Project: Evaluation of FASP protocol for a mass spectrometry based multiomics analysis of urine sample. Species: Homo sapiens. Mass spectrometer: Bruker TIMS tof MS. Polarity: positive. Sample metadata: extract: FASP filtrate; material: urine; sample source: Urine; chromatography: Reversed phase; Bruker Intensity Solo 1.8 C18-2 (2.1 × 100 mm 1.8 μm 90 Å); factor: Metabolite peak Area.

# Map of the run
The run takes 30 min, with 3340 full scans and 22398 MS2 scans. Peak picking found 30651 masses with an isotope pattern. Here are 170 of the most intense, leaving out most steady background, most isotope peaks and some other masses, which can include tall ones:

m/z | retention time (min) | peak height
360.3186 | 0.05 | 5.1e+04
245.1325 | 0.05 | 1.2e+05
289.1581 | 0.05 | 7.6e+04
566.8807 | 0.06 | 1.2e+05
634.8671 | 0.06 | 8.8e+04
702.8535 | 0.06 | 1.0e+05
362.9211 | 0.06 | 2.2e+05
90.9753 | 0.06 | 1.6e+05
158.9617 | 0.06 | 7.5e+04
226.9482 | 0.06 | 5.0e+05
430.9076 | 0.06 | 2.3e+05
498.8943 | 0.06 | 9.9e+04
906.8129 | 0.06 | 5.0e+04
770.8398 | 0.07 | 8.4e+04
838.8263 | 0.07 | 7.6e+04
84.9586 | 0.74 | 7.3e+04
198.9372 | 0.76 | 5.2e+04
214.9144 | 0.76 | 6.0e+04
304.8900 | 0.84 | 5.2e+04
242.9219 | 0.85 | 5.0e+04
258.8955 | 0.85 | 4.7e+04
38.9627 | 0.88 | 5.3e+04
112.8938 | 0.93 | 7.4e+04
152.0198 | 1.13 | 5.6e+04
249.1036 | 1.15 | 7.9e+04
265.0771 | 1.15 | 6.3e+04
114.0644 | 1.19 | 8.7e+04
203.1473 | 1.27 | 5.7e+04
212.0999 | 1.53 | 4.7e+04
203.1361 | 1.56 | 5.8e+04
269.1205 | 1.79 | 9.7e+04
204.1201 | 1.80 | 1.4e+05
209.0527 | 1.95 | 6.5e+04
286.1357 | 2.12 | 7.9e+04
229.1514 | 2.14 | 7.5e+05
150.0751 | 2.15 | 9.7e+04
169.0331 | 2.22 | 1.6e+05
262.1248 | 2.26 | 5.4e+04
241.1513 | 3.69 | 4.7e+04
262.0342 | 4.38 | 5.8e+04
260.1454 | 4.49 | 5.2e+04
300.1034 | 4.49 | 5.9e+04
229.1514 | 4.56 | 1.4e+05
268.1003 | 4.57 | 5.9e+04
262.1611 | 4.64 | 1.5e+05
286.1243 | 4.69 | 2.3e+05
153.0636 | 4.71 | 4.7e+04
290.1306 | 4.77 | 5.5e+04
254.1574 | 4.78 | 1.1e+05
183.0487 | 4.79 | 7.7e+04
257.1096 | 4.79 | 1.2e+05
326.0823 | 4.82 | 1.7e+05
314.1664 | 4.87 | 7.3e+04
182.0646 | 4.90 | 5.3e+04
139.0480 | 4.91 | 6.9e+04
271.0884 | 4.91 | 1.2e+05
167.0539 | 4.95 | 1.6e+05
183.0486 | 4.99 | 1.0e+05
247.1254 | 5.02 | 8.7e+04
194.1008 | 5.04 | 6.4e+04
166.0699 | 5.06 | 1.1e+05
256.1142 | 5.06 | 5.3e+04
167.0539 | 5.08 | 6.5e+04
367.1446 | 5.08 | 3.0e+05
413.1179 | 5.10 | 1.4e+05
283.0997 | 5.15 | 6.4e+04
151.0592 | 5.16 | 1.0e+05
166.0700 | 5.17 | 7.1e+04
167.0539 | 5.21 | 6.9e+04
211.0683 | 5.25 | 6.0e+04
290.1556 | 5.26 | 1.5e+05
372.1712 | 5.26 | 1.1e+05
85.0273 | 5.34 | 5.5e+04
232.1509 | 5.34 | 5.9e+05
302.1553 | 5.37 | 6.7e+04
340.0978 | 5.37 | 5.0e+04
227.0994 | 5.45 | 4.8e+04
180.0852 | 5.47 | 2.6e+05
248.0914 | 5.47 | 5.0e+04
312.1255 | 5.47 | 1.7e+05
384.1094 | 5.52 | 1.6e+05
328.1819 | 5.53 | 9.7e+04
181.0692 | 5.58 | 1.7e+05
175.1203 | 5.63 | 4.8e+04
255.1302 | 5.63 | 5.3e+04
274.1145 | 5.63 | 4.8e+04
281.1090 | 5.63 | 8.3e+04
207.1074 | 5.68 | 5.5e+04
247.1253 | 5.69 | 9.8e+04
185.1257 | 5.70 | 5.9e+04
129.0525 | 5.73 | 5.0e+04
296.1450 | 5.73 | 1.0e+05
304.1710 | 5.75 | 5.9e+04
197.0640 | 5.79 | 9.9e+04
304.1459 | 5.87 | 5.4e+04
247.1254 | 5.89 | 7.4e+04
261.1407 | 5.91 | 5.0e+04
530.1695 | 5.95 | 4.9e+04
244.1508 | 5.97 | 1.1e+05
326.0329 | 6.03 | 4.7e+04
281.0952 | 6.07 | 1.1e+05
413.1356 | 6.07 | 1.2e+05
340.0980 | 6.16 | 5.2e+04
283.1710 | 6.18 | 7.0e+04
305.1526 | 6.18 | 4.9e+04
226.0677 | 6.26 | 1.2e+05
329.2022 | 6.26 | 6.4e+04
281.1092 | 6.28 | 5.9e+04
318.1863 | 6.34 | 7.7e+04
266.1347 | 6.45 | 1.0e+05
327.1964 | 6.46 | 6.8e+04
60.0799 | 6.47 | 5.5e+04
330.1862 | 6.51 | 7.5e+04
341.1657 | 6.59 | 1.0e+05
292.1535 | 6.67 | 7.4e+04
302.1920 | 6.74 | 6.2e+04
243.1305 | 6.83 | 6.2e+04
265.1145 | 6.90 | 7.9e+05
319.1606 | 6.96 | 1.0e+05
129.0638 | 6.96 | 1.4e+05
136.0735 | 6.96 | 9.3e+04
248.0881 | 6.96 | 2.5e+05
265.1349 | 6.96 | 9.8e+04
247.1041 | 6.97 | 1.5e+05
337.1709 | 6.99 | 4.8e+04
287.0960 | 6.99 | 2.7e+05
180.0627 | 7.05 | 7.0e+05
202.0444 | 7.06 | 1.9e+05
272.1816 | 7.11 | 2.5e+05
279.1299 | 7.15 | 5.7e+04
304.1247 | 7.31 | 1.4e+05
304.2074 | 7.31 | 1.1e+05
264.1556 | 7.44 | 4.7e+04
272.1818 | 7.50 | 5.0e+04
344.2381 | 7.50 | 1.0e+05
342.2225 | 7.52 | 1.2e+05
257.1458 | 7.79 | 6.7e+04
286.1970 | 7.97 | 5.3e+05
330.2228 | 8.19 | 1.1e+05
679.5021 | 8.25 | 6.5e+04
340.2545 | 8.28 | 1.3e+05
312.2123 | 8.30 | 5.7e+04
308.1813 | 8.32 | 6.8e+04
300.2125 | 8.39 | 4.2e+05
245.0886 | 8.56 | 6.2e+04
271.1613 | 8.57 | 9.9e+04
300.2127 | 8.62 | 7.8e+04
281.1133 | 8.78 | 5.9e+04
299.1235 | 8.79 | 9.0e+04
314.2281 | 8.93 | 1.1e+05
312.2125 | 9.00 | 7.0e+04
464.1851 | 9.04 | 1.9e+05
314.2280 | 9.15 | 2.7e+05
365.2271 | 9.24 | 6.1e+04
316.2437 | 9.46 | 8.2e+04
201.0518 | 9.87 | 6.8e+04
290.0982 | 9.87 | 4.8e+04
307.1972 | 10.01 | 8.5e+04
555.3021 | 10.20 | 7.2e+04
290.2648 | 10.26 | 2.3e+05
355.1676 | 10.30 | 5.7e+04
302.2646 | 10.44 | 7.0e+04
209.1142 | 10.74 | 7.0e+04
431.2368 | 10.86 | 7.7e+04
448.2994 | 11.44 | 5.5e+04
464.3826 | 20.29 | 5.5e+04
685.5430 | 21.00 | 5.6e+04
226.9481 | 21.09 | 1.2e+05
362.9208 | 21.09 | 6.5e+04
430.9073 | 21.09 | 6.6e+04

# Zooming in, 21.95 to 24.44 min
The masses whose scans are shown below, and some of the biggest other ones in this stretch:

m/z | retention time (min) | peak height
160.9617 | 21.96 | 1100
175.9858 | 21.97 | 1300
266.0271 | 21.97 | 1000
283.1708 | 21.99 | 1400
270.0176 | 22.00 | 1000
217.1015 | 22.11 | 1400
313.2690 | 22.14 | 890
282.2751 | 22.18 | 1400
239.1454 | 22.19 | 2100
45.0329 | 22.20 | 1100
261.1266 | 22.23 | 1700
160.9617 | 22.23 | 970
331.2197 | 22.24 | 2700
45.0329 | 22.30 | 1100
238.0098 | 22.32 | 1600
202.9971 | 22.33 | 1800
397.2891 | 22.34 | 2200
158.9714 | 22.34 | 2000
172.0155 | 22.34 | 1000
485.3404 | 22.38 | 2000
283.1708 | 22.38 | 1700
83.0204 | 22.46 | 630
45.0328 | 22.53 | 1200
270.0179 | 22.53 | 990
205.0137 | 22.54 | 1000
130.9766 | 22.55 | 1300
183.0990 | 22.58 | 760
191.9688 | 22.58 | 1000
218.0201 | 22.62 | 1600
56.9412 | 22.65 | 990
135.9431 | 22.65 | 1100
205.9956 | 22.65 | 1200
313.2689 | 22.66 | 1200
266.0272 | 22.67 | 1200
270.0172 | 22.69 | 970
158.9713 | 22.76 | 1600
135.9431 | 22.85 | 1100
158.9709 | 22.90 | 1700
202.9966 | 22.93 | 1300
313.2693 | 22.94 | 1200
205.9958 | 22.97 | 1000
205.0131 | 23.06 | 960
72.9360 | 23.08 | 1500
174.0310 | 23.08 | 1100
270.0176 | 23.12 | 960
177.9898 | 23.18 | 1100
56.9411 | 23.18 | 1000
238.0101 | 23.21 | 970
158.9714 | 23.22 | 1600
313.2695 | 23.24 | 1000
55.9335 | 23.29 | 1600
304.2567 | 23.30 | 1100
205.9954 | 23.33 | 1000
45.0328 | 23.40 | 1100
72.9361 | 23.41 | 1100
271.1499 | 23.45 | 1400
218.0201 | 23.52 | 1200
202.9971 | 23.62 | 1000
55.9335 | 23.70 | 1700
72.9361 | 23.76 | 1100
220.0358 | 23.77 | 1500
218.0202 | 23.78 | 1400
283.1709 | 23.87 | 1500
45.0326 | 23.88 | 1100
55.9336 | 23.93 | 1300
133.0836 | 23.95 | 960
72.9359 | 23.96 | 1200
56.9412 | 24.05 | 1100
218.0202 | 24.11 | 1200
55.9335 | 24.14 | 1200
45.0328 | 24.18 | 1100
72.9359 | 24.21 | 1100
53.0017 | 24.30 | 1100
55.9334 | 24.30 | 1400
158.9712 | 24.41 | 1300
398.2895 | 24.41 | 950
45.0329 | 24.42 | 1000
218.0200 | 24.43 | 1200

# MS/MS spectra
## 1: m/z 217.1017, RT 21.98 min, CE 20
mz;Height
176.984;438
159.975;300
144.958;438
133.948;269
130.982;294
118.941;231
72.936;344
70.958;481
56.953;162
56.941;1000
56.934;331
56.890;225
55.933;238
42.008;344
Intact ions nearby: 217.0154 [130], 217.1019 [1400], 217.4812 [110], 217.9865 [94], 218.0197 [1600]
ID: Likely inorganic or metal-containing ion. This scan alone may not settle the call.

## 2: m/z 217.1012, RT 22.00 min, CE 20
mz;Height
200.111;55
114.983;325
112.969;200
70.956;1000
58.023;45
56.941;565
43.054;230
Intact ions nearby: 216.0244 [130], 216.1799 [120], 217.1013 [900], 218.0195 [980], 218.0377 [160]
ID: Likely inorganic or metal-containing ion.

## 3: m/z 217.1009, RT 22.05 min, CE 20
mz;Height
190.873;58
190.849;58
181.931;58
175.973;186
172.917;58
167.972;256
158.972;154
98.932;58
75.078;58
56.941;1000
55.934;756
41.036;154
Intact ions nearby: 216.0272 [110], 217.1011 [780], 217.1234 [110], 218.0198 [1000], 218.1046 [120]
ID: Likely inorganic or metal-containing ion. This scan alone may not settle the call.

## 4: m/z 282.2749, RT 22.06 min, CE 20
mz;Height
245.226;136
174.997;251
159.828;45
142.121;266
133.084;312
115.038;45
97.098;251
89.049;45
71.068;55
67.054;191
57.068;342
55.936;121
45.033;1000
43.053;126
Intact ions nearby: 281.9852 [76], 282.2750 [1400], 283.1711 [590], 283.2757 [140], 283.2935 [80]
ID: Ion formula C18H36NO+; adduct and structure open. This scan alone may not settle the call.
Peak formulas, by exact mass:
m/z 43.053 C3H7+
m/z 45.033 C2H5O+
m/z 57.068 C4H9+
m/z 67.054 C5H7+
m/z 142.121 C8H16NO+

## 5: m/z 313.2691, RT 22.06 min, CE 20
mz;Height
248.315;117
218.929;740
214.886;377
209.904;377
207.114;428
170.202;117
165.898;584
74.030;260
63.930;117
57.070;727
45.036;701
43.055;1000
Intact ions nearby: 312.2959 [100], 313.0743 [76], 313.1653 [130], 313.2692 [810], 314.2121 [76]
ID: Best ion formula, uncertain: C19H37O3+. This scan alone may not settle the call. Much of the strong signal is not assigned to this ion.

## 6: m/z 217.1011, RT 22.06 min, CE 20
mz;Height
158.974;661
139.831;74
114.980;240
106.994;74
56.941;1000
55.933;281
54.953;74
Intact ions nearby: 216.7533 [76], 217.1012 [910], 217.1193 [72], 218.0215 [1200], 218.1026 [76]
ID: Likely inorganic or metal-containing ion.

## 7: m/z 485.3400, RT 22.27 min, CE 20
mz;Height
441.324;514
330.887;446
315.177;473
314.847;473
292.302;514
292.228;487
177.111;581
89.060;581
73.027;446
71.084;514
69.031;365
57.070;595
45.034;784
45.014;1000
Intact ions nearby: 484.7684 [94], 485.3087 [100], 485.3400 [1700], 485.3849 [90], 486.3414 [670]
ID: Low-mass fragments fit 89.060 C4H9O2+, 73.027 C3H5O2+, 71.084 C5H11+, 57.070 C4H9+, 45.034 C2H5O+.

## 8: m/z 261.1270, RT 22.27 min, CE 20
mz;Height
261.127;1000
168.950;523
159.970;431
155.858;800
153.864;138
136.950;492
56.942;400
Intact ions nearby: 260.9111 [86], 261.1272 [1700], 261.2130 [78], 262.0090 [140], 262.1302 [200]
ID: Best ion formula, uncertain: C10H22NaO6+. Another ion of the same compound would help confirm this. Much of the strong signal is not assigned to this ion.

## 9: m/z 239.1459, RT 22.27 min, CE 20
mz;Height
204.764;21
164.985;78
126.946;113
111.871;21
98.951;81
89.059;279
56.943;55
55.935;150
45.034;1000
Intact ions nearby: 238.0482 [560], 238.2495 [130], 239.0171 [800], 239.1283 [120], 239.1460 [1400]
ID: [M+H]+ of C10H22O6; best candidate, uncertain: pentaethylene glycol, OCCOCCOCCOCCOCCO. This scan alone may not settle the call.
Possible structures for C10H22O6 [M+H]+ (probability):
pentaethylene glycol, OCCOCCOCCOCCOCCO 0.59
none of these 0.41
Peak formulas, by exact mass:
m/z 45.034 C2H5O+
m/z 89.059 C4H9O2+

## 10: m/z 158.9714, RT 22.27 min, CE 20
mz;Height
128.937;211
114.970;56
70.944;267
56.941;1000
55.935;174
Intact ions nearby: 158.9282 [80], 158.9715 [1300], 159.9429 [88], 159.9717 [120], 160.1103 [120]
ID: Likely inorganic or metal-containing ion.

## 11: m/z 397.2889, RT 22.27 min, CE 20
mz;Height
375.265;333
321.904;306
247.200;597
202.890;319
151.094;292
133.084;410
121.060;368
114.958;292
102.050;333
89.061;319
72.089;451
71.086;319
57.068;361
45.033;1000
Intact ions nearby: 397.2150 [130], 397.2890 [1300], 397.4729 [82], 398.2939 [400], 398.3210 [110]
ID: Low-mass fragments fit 71.086 C5H11+, 45.033 C2H5O+.

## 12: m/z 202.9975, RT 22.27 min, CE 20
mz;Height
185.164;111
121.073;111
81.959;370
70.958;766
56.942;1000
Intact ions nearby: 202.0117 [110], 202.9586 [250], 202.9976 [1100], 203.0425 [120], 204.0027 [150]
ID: Likely inorganic or metal-containing ion.

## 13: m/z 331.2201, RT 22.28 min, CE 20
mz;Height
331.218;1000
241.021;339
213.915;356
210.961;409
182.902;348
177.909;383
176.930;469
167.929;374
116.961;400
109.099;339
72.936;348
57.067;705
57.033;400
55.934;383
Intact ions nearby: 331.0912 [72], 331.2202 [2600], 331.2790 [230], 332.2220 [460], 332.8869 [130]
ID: Low-mass fragments fit 57.033 C3H5O+.

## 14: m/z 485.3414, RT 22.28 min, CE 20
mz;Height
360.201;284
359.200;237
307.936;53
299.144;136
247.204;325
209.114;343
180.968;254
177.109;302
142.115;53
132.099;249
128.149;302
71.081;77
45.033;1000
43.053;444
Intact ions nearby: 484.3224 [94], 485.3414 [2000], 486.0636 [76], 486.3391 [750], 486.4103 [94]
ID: Low-mass fragments fit 45.033 C2H5O+, 43.053 C3H7+.

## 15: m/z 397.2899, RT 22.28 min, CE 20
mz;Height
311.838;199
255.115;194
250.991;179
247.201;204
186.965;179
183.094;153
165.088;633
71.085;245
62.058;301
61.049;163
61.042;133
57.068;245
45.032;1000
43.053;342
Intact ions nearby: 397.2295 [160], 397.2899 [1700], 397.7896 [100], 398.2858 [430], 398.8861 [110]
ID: Low-mass fragments fit 71.085 C5H11+, 62.058 C2H8NO+, 57.068 C4H9+, 45.032 C2H5O+, 43.053 C3H7+.

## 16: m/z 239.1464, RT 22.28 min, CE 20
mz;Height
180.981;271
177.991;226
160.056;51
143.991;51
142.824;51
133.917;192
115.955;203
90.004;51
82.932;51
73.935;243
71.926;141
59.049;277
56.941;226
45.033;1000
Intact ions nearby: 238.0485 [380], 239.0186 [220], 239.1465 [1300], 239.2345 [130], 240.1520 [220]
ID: Best ion formula, uncertain: C10H23O6+. This scan alone may not settle the call. Much of the strong signal is not assigned to this ion.

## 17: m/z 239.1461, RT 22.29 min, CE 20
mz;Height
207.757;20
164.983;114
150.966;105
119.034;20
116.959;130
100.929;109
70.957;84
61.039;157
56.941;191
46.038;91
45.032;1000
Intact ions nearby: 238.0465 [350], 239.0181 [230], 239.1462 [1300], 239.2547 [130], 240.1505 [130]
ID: [M+H]+ of C10H22O6; best candidate, uncertain: pentaethylene glycol, OCCOCCOCCOCCOCCO. This scan alone may not settle the call.
Possible structures for C10H22O6 [M+H]+ (probability):
pentaethylene glycol, OCCOCCOCCOCCOCCO 0.59
none of these 0.41
Peak formulas, by exact mass:
m/z 45.032 C2H5O+

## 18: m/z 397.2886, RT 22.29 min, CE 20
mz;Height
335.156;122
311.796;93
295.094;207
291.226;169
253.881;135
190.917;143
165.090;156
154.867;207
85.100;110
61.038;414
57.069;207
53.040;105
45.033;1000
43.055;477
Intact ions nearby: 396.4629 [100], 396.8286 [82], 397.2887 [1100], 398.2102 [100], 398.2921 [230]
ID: Low-mass fragments fit 85.100 C6H13+, 57.069 C4H9+, 53.040 C4H5+, 45.033 C2H5O+, 43.055 C3H7+.

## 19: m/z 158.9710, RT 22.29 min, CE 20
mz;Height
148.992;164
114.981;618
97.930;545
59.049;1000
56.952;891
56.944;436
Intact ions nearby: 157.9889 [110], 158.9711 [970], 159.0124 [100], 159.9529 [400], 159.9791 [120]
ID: Likely inorganic or metal-containing ion.

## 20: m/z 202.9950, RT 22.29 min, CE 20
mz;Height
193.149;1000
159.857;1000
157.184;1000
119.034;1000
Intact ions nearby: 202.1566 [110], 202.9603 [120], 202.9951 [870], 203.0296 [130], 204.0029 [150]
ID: Likely inorganic or metal-containing ion. This scan alone may not settle the call.

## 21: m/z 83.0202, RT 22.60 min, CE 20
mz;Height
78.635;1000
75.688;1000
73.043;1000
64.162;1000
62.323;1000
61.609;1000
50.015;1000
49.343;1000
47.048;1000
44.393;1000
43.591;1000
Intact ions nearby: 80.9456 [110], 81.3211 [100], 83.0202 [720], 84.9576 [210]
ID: Best ion formula, uncertain: CH4N2NaO+. Another ion of the same compound would help confirm this. Much of the strong signal is not assigned to this ion.

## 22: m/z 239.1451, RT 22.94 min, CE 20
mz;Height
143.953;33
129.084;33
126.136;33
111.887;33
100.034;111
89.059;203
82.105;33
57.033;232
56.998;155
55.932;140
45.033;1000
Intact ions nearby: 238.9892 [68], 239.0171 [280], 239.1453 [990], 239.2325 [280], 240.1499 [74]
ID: Likely formula C10H22O6 ([M+H]+, ion C10H23O6+). Likely class: Organooxygen compounds.
Peak formulas, by exact mass:
m/z 45.033 C2H5O+
m/z 56.998 C2HO2+
m/z 57.033 C3H5O+
m/z 89.059 C4H9O2+

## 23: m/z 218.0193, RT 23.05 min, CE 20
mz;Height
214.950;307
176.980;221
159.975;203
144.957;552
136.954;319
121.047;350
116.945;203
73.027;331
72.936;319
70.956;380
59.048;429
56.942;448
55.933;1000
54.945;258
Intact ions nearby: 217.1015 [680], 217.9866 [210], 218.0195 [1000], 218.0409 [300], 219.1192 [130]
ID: Likely inorganic or metal-containing ion.

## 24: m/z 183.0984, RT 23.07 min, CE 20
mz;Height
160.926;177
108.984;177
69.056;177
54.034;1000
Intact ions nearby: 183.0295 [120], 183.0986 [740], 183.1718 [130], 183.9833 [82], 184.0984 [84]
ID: Best ion formula, uncertain: C6H11N6O+.
Possible structures for C6H10N6O [M+H]+ (probability):
dacarbazine, CN(C)N=Nc1[nH]cnc1C(N)=O 0.34
3,3-bis(azidomethyl)-2-methyloxetane, CC1OCC1(CN=[N+]=[N-])CN=[N+]=[N-] 0.03
none of these 0.63
Peak formulas, by exact mass:
m/z 54.034 C3H4N+

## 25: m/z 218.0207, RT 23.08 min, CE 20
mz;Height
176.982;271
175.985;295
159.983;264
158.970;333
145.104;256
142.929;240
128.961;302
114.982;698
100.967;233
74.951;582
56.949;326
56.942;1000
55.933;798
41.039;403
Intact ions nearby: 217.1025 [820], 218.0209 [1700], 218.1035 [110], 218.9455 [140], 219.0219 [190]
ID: Likely inorganic or metal-containing ion.

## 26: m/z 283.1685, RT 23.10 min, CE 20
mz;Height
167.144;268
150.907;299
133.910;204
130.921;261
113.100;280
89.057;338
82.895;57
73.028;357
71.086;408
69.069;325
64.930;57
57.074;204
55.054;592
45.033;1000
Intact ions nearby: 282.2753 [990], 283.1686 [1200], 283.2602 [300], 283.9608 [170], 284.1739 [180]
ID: Tentative formulas, best first: C19H23O2+, score 0.78. The first would be C19H22O2 as [M+H]+. If C19H23O2+: assigned product ions: 167.144 C11H19O+, 73.028 C3H5O2+, 71.086 C5H11+, 69.069 C5H9+, 55.054 C4H7+, 45.033 C2H5O+.

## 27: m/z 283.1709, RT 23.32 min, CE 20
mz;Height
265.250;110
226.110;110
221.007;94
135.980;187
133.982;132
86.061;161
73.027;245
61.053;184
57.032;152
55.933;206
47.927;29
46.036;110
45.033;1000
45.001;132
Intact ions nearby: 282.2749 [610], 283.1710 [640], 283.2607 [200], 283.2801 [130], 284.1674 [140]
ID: Likely formula C16H26O2S ([M+H]+, ion C16H27O2S+). This scan alone may not settle the call.
Possible structures for C16H26O2S [M+H]+ (probability):
1-methylsulfonyl-4-nonylbenzene, CCCCCCCCCc1ccc(S(C)(=O)=O)cc1 0.33
none of these 0.67
Peak formulas, by exact mass:
m/z 45.033 C2H5O+
m/z 57.032 C3H5O+
m/z 73.027 C3H5O2+

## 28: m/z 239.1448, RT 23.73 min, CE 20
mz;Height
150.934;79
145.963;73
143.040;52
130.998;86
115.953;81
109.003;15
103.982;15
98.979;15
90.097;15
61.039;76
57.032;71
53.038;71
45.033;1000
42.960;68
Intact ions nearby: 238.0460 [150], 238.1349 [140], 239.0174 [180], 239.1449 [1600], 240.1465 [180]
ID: Likely formula C10H22O6 ([M+H]+, ion C10H23O6+). This scan alone may not settle the call.
Possible structures for C10H22O6 [M+H]+ (probability):
pentaethylene glycol, OCCOCCOCCOCCOCCO 0.27
none of these 0.73
Peak formulas, by exact mass:
m/z 45.033 C2H5O+
m/z 53.038 C4H5+
m/z 57.032 C3H5O+

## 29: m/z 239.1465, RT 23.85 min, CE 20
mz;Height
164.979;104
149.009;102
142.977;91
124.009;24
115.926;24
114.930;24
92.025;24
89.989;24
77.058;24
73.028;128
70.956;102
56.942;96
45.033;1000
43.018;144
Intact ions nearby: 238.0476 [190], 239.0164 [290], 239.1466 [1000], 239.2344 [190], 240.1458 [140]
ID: Likely formula C10H22O6 ([M+H]+, ion C10H23O6+). This scan alone may not settle the call.
Possible structures for C10H22O6 [M+H]+ (probability):
pentaethylene glycol, OCCOCCOCCOCCOCCO 0.27
none of these 0.73
Peak formulas, by exact mass:
m/z 43.018 C2H3O+
m/z 45.033 C2H5O+
m/z 73.028 C3H5O2+

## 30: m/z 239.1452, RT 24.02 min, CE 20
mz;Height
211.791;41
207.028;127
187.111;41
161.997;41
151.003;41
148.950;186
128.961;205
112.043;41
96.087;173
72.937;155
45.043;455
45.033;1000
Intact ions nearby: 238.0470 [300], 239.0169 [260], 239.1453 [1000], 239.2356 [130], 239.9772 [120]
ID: Ion formula C10H23O6+; adduct and structure open. This scan alone may not settle the call. Much of the strong signal is not assigned to this ion.

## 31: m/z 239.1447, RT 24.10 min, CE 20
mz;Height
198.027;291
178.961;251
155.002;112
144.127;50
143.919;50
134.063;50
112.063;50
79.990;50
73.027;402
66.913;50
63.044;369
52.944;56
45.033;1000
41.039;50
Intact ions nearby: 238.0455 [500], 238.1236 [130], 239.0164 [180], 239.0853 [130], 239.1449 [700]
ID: Likely formula C10H22O6 ([M+H]+, ion C10H23O6+). This scan alone may not settle the call. The spectrum may be mixed.
Possible structures for C10H22O6 [M+H]+ (probability):
pentaethylene glycol, OCCOCCOCCOCCOCCO 0.26
none of these 0.74
Peak formulas, by exact mass:
m/z 41.039 C3H5+
m/z 45.033 C2H5O+
m/z 63.044 C2H7O2+
m/z 73.027 C3H5O2+

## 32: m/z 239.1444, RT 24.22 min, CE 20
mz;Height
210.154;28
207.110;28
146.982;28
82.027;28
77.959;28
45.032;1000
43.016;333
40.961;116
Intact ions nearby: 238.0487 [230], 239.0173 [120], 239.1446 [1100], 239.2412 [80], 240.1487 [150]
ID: Likely formula C10H22O6 ([M+H]+, ion C10H23O6+). This scan alone may not settle the call.
Possible structures for C10H22O6 [M+H]+ (probability):
pentaethylene glycol, OCCOCCOCCOCCOCCO 0.42
none of these 0.58
Peak formulas, by exact mass:
m/z 43.016 C2H3O+
m/z 45.032 C2H5O+

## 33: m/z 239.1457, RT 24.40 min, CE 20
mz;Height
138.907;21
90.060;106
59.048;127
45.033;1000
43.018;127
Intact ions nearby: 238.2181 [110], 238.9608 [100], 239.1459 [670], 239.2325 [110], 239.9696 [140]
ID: Likely formula C10H22O6 ([M+H]+, ion C10H23O6+). This scan alone may not settle the call. The spectrum may be mixed.
Possible structures for C10H22O6 [M+H]+ (probability):
pentaethylene glycol, OCCOCCOCCOCCOCCO 0.27
none of these 0.73
Peak formulas, by exact mass:
m/z 43.018 C2H3O+
m/z 45.033 C2H5O+
m/z 59.048 C3H7O+

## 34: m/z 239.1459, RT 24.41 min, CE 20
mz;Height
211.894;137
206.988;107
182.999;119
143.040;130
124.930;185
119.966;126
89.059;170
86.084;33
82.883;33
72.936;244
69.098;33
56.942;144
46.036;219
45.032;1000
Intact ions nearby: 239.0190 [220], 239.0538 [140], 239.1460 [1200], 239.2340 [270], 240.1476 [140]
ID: Ion formula C10H23O6+; adduct and structure open. This scan alone may not settle the call. Much of the strong signal is not assigned to this ion.

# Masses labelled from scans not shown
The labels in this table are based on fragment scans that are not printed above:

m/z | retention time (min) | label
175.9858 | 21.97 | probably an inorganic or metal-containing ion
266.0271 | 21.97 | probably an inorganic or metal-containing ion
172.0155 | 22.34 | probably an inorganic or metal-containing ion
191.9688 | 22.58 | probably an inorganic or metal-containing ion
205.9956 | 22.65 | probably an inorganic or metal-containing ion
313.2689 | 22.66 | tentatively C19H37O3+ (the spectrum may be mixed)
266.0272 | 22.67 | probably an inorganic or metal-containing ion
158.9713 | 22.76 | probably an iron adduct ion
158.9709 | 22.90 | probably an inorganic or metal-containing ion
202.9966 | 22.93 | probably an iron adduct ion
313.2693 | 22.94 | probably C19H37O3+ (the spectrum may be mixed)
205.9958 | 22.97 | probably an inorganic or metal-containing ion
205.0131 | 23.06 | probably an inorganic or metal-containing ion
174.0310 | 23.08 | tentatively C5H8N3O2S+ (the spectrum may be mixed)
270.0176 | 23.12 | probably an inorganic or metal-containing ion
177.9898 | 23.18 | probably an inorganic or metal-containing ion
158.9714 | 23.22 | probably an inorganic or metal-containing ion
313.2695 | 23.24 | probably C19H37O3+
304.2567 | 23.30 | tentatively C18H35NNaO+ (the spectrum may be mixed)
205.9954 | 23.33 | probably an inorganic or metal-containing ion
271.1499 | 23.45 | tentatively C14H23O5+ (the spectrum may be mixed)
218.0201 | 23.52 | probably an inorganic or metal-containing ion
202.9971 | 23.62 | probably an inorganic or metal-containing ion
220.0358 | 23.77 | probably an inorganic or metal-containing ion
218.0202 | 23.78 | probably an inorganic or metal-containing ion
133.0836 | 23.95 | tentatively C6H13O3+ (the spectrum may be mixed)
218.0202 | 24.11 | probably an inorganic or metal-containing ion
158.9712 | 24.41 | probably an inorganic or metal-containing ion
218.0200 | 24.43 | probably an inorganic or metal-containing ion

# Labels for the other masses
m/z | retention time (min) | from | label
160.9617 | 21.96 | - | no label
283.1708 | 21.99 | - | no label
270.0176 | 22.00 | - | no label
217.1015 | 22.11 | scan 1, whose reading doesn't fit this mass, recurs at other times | no label (perhaps background, or a peak's tail)
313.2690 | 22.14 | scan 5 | tentatively C19H37O3+ (the spectrum may be mixed)
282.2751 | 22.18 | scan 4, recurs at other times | probably C18H36NO+ (perhaps background, or a peak's tail)
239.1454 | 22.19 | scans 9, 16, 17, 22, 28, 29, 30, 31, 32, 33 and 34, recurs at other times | tentatively pentaethylene glycol, C10H22O6 [M+H]+, usually a lab contaminant (perhaps background, or a peak's tail)
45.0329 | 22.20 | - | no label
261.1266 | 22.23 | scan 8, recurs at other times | tentatively C10H22NaO6+ (the spectrum may be mixed) (perhaps background, or a peak's tail)
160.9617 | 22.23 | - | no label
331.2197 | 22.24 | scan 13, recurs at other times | no label (perhaps background, or a peak's tail)
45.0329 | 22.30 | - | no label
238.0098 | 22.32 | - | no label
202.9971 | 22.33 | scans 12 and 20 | probably an inorganic or metal-containing ion
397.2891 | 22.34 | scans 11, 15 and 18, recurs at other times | no label (perhaps background, or a peak's tail)
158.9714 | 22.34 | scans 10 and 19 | probably an inorganic or metal-containing ion
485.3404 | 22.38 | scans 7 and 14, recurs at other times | no label (perhaps background, or a peak's tail)
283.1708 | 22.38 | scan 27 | probably C16H26O2S [M+H]+
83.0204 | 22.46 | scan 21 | tentatively CH4N2NaO+ (the spectrum may be mixed)
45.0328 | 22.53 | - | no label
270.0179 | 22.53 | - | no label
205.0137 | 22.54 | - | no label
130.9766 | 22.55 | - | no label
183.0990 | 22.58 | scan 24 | tentatively C6H11N6O+
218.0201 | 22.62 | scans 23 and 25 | probably an inorganic or metal-containing ion
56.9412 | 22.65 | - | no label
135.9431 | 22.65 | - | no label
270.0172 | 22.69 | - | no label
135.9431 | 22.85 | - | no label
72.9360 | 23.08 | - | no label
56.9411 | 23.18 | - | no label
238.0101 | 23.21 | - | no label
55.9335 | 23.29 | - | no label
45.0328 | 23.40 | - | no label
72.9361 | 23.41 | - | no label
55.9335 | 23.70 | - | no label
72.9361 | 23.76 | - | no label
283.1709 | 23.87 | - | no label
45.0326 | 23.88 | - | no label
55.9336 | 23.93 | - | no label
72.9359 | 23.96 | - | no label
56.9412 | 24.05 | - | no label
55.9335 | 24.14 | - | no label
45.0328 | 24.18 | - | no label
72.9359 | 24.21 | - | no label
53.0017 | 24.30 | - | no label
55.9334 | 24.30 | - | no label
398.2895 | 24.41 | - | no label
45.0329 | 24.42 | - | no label